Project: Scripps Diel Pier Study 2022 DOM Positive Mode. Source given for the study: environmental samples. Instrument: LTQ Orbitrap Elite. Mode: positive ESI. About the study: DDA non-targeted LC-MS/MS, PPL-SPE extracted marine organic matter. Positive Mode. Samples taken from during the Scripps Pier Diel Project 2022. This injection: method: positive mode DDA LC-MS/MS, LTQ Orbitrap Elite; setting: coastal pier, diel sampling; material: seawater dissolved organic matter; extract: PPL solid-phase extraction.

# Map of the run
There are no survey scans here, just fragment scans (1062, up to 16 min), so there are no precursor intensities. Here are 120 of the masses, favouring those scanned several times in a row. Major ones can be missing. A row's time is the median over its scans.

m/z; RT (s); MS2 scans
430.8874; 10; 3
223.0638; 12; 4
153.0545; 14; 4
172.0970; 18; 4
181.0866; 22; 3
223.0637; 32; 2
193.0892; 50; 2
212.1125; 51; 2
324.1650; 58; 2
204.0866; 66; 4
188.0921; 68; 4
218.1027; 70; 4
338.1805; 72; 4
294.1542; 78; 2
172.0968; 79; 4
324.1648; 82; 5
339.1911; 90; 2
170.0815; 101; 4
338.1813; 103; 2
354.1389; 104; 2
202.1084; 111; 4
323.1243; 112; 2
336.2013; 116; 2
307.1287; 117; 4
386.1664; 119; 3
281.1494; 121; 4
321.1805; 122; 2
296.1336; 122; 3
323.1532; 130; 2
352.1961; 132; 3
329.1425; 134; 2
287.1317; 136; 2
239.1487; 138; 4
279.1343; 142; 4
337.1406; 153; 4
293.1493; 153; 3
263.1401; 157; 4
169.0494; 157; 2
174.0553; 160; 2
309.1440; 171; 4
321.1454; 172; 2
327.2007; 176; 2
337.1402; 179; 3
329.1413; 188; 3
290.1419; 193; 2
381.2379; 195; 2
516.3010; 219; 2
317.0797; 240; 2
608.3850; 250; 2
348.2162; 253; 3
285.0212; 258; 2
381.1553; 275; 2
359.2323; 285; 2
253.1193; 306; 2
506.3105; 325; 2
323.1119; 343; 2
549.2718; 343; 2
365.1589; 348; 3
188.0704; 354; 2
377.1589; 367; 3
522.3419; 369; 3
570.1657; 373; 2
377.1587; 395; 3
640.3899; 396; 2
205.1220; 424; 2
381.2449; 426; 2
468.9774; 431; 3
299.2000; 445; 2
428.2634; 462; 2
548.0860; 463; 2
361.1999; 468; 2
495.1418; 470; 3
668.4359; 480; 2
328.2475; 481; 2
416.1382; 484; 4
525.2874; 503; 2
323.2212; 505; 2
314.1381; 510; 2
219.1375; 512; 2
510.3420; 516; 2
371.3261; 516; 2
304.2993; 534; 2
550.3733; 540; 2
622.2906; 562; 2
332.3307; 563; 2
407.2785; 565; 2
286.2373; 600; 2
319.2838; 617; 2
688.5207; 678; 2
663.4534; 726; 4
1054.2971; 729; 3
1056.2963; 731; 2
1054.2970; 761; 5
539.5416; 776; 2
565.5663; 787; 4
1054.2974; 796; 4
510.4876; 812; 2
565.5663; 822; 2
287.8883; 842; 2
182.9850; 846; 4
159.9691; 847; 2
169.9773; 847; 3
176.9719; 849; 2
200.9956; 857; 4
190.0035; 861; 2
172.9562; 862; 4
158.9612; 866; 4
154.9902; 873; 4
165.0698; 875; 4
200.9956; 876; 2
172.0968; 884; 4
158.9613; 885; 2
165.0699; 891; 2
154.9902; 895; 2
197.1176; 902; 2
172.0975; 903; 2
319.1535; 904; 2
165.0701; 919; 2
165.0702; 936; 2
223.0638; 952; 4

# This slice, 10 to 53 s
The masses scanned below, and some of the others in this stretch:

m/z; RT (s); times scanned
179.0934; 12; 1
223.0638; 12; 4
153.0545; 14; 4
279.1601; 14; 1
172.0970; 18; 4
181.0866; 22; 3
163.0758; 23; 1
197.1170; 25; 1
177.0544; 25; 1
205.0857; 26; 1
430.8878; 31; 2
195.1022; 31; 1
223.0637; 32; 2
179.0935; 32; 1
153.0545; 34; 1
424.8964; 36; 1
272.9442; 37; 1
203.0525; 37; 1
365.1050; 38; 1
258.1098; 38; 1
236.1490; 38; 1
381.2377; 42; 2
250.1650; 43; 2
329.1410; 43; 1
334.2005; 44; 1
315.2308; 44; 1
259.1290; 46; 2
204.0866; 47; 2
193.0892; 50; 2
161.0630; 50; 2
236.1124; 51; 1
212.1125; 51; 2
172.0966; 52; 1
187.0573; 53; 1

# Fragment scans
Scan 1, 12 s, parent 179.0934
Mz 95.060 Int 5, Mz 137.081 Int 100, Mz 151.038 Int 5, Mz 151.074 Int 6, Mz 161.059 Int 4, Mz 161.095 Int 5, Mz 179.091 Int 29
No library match. Formula: undetermined. Neutral losses: C2H2O to 137.081. Low-mass fragments fit 137.081 C6H9N4+.

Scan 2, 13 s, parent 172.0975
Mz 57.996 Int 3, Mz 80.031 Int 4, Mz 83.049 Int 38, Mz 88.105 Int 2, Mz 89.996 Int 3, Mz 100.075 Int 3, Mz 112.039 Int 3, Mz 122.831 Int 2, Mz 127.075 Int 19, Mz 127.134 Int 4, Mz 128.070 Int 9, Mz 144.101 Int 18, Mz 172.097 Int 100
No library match. Formula: undetermined. Neutral losses: CO to 144.101, CH3NO to 127.075. Low-mass fragments fit 144.101 C7H14NO2+, 128.070 C6H10NO2+, 127.075 C7H11O2+, 112.039 C5H6NO2+, 100.075 C5H10NO+, 83.049 C5H7O+.

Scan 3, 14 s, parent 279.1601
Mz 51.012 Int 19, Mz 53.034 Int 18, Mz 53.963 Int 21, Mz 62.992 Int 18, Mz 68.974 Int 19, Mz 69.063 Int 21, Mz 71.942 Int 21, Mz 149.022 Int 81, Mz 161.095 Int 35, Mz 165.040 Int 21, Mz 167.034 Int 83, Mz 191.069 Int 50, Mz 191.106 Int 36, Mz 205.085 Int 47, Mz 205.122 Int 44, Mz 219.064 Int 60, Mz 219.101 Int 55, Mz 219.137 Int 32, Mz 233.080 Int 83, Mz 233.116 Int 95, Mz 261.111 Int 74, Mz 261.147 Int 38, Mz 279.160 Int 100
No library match. Formula: undetermined. Neutral losses: C2H4O2 to 219.137. Low-mass fragments fit 149.022 C8H5O3+. Commonly read as 149.022 (phthalate), though other structures fit.

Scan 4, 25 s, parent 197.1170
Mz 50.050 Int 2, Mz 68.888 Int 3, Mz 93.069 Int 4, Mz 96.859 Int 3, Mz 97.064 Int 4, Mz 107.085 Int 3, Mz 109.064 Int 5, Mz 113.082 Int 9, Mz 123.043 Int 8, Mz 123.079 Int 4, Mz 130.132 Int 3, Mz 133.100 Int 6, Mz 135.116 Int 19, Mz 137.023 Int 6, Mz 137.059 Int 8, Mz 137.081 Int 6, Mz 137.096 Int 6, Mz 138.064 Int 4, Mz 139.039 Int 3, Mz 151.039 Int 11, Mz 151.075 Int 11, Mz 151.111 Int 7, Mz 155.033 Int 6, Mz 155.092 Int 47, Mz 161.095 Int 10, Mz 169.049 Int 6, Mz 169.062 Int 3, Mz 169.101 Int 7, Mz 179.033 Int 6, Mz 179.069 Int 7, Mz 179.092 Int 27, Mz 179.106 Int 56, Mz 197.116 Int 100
[M+H]+ of C11H16O3, probably Loliolide, CC1(C)CC(O)CC2(C)OC(=O)C=C12.

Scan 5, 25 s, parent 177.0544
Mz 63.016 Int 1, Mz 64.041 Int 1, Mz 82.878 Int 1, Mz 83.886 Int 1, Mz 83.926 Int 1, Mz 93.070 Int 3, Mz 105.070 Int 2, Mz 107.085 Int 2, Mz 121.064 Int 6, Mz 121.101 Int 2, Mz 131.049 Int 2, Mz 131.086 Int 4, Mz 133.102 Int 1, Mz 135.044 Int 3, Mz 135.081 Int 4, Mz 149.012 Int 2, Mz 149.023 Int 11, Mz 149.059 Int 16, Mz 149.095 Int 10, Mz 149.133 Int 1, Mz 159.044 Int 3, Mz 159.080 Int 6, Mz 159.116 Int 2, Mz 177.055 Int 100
[M+H-H2O]+ of C10H10O4; best candidate, uncertain: Monoethyl phthalate, CCOC(=O)c1ccccc1C(=O)O. This scan alone may not settle the call.
Chance of each structure for C10H10O4 [M+H-H2O]+:
- Monoethyl phthalate, CCOC(=O)c1ccccc1C(=O)O (0.60)
- not listed (0.40)
Peak formulas, by exact mass:
- m/z 93.070 C7H9+ (loss of C3O3)
- m/z 105.070 C8H9+ (loss of C2O3)
- m/z 121.064 C8H9O+ (loss of C2O2)
- m/z 131.049 C9H7O+ (loss of CH2O2)
- m/z 135.044 C8H7O2+ (loss of C2H2O)
- m/z 149.023 C8H5O3+ (loss of C2H4)
- m/z 149.059 C9H9O2+ (loss of CO)
- m/z 159.044 C10H7O2+ (loss of H2O)
- m/z 177.055 C10H9O3+ (precursor)

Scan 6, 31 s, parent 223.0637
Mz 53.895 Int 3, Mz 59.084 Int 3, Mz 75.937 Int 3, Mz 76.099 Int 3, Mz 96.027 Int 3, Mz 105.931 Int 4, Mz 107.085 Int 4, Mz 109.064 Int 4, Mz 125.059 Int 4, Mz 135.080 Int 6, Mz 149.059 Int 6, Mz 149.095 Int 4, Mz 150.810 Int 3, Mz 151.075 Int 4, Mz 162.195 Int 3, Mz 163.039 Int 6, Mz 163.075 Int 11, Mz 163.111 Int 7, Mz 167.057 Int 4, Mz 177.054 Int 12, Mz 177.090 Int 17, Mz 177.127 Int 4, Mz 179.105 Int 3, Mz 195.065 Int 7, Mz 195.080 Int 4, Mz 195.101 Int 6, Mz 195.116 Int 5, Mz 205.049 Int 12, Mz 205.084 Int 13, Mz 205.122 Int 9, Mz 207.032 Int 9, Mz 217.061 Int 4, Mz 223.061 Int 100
Reads as calcium adduct ion (CaC10H15O3+).

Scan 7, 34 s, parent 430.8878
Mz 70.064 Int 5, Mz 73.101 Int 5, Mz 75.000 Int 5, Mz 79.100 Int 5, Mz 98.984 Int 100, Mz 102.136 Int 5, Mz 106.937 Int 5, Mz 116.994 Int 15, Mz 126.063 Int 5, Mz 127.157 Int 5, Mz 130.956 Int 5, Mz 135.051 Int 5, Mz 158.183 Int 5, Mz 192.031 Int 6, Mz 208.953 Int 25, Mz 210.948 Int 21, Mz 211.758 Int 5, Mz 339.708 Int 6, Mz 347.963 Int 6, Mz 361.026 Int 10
Reads as inorganic or metal-containing ion.

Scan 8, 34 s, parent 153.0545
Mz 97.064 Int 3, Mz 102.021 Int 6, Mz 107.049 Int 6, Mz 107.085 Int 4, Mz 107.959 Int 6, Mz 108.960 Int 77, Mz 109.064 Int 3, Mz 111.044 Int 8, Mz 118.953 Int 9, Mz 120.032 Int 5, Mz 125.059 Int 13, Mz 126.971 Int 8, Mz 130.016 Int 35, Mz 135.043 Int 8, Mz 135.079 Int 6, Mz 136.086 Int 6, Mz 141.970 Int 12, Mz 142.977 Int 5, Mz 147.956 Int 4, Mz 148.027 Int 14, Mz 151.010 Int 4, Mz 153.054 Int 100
C8H9O3+; most likely C8H8O3 as [M+H]+. No structure assigned.

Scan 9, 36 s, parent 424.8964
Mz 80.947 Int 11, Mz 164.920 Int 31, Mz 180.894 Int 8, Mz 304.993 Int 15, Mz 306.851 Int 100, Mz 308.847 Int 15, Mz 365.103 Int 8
Reads as inorganic or metal-containing ion.

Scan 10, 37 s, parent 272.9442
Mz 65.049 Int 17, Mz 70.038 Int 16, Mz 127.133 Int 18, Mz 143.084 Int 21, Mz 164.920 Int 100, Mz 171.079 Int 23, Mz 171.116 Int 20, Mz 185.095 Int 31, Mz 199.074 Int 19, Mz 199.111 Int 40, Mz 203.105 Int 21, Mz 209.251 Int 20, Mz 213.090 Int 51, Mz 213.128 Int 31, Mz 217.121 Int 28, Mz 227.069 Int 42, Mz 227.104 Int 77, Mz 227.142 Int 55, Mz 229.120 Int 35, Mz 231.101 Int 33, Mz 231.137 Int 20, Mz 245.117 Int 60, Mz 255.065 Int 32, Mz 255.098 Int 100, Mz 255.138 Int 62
Reads as inorganic or metal-containing ion. This scan alone may not settle the call.

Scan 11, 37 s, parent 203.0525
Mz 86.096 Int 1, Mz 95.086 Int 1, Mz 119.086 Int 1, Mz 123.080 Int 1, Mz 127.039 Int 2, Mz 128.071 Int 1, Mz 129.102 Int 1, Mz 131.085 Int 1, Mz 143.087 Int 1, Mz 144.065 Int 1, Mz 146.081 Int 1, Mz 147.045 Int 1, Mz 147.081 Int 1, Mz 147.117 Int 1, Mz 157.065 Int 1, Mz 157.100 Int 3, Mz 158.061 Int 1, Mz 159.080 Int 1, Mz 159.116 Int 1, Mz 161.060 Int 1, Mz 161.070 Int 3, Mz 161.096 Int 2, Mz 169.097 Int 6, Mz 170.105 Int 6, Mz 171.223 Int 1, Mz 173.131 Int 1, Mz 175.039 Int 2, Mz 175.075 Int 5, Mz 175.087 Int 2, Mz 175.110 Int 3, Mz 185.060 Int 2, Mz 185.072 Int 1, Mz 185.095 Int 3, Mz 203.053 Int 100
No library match. Formula: undetermined. Low-mass fragments fit 131.085 C10H11+.

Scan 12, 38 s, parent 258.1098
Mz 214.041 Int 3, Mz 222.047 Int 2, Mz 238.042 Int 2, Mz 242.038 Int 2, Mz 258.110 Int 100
Best ion formula, uncertain: C8H21NO6P+. This scan alone may not settle the call.

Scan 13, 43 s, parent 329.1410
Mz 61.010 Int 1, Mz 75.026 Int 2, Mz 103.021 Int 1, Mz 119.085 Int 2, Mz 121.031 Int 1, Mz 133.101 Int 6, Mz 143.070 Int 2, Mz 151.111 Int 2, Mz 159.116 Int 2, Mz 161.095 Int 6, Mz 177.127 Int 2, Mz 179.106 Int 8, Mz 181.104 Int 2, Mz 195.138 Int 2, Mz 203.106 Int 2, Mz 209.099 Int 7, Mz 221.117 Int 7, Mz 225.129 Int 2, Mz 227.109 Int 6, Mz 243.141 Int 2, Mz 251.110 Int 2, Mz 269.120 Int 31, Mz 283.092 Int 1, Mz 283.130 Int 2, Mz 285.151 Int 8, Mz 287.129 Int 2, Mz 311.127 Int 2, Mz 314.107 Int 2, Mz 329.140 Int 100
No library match. Candidate ion formulas, none certain: C16H25O5S+ 0.84. The first would be C16H24O5S as [M+H]+. Assuming C16H25O5S+: assigned product ions: 287.129 C14H23O4S+, 285.151 C15H25O3S+, 269.120 C14H21O3S+, 251.110 C14H19O2S+, 243.141 C13H23O2S+, 227.109 C12H19O2S+, 221.117 C13H17O3+, 209.099 C12H17OS+, 203.106 C13H15O2+, 195.138 C12H19O2+, 181.104 C11H17S+, 179.106 C11H15O2+, 177.127 C12H17O+, 161.095 C11H13O+, 159.116 C12H15+, 151.111 C10H15O+, 143.070 C7H11O3+, 133.101 C10H13+, 121.031 C4H9O2S+, 119.085 C9H11+, 103.021 C4H7OS+, 75.026 C3H7S+, 61.010 C2H5S+. Neutral losses: CO2 to 285.151, C2H4O2 to 269.120.

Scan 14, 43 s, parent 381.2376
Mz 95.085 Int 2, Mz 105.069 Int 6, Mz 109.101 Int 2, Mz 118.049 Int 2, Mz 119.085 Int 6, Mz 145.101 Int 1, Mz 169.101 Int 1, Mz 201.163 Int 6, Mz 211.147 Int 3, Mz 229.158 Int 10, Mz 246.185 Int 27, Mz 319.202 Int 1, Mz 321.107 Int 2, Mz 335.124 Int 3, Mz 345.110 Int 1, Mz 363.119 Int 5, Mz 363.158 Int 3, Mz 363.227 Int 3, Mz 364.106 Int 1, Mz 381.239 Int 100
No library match. Candidate ion formulas, none certain: C20H33N2O5+ 0.83. The first would be C20H32N2O5 as [M+H]+. Assuming C20H33N2O5+: assigned product ions: 363.227 C20H31N2O4+, 246.185 C16H24NO+, 229.158 C16H21O+, 201.163 C15H21+, 169.101 C13H13+, 145.101 C11H13+, 119.085 C9H11+, 118.049 C4H8NO3+, 109.101 C8H13+, 105.069 C8H9+, 95.085 C7H11+. Neutral losses: H2O to 363.227.

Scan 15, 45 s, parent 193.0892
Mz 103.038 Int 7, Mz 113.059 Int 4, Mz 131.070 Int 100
C8H17O3S+; most likely C8H17O3S as [M]+. No structure assigned.
Chance of each structure for C8H17O3S [M]+:
- COC(=O)CC(O)CC[S+](C)C (in silico) (0.19)
- not listed (0.81)
Peak formulas, by exact mass:
- m/z 103.038 C4H7O3+ (loss of C4H10S)
- m/z 113.059 C6H9O2+
- m/z 131.070 C6H11O3+ (loss of C2H6S)

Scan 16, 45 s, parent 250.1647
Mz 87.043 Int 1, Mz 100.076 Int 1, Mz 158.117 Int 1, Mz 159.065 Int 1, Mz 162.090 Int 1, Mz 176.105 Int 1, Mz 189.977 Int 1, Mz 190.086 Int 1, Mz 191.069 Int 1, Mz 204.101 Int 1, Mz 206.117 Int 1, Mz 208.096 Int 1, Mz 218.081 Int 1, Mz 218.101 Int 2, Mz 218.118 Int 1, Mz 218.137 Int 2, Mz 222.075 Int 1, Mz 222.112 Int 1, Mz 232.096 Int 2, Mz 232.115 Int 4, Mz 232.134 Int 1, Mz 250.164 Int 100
Best ion formula, uncertain: C11H24NO5+. The call may need more than this one scan.

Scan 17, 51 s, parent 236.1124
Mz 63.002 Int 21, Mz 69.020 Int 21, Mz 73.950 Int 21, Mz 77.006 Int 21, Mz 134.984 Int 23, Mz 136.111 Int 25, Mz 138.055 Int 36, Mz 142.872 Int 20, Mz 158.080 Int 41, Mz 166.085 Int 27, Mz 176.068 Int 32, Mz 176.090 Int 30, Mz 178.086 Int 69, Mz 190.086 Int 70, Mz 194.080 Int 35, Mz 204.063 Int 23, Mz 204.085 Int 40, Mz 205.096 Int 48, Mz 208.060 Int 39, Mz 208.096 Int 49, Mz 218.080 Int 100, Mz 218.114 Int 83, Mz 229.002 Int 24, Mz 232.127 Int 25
Composition C9H18NO6+; not identified further. This ion alone may not settle the call.

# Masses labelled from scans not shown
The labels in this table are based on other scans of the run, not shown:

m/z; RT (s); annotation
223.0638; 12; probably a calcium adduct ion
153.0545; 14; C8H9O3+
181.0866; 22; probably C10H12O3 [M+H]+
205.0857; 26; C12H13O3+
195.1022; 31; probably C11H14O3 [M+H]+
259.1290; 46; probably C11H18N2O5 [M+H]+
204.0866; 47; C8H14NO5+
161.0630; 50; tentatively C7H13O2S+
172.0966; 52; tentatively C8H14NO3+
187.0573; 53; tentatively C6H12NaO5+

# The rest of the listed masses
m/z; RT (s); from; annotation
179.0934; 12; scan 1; unknown
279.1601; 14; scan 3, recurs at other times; unknown (perhaps background, or a peak's tail)
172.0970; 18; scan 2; unknown
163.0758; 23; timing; probably [M+H-H2O]+ of the molecule that gives 181.0866 (C10H12O3)
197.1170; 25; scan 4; likely Loliolide, C11H16O3 [M+H]+
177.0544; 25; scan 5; tentatively Monoethyl phthalate, C10H10O4 [M+H-H2O]+, usually a lab contaminant
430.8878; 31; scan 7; probably an inorganic or metal-containing ion
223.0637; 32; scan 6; probably a calcium adduct ion
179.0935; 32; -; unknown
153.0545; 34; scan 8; probably C8H8O3 [M+H]+
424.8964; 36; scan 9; probably an inorganic or metal-containing ion
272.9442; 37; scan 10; probably an inorganic or metal-containing ion
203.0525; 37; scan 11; unknown
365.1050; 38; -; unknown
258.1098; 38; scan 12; tentatively C8H21NO6P+
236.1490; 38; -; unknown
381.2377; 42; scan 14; unknown
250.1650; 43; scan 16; tentatively C11H24NO5+
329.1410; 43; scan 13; unknown
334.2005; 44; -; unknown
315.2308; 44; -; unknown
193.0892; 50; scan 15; probably C8H17O3S [M]+
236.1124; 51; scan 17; probably C9H18NO6+
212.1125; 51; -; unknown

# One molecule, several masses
- At 22 s, 2 masses probably come from one molecule, C10H12O3: 181.0866 [M+H]+ and 163.0758 [M+H-H2O]+.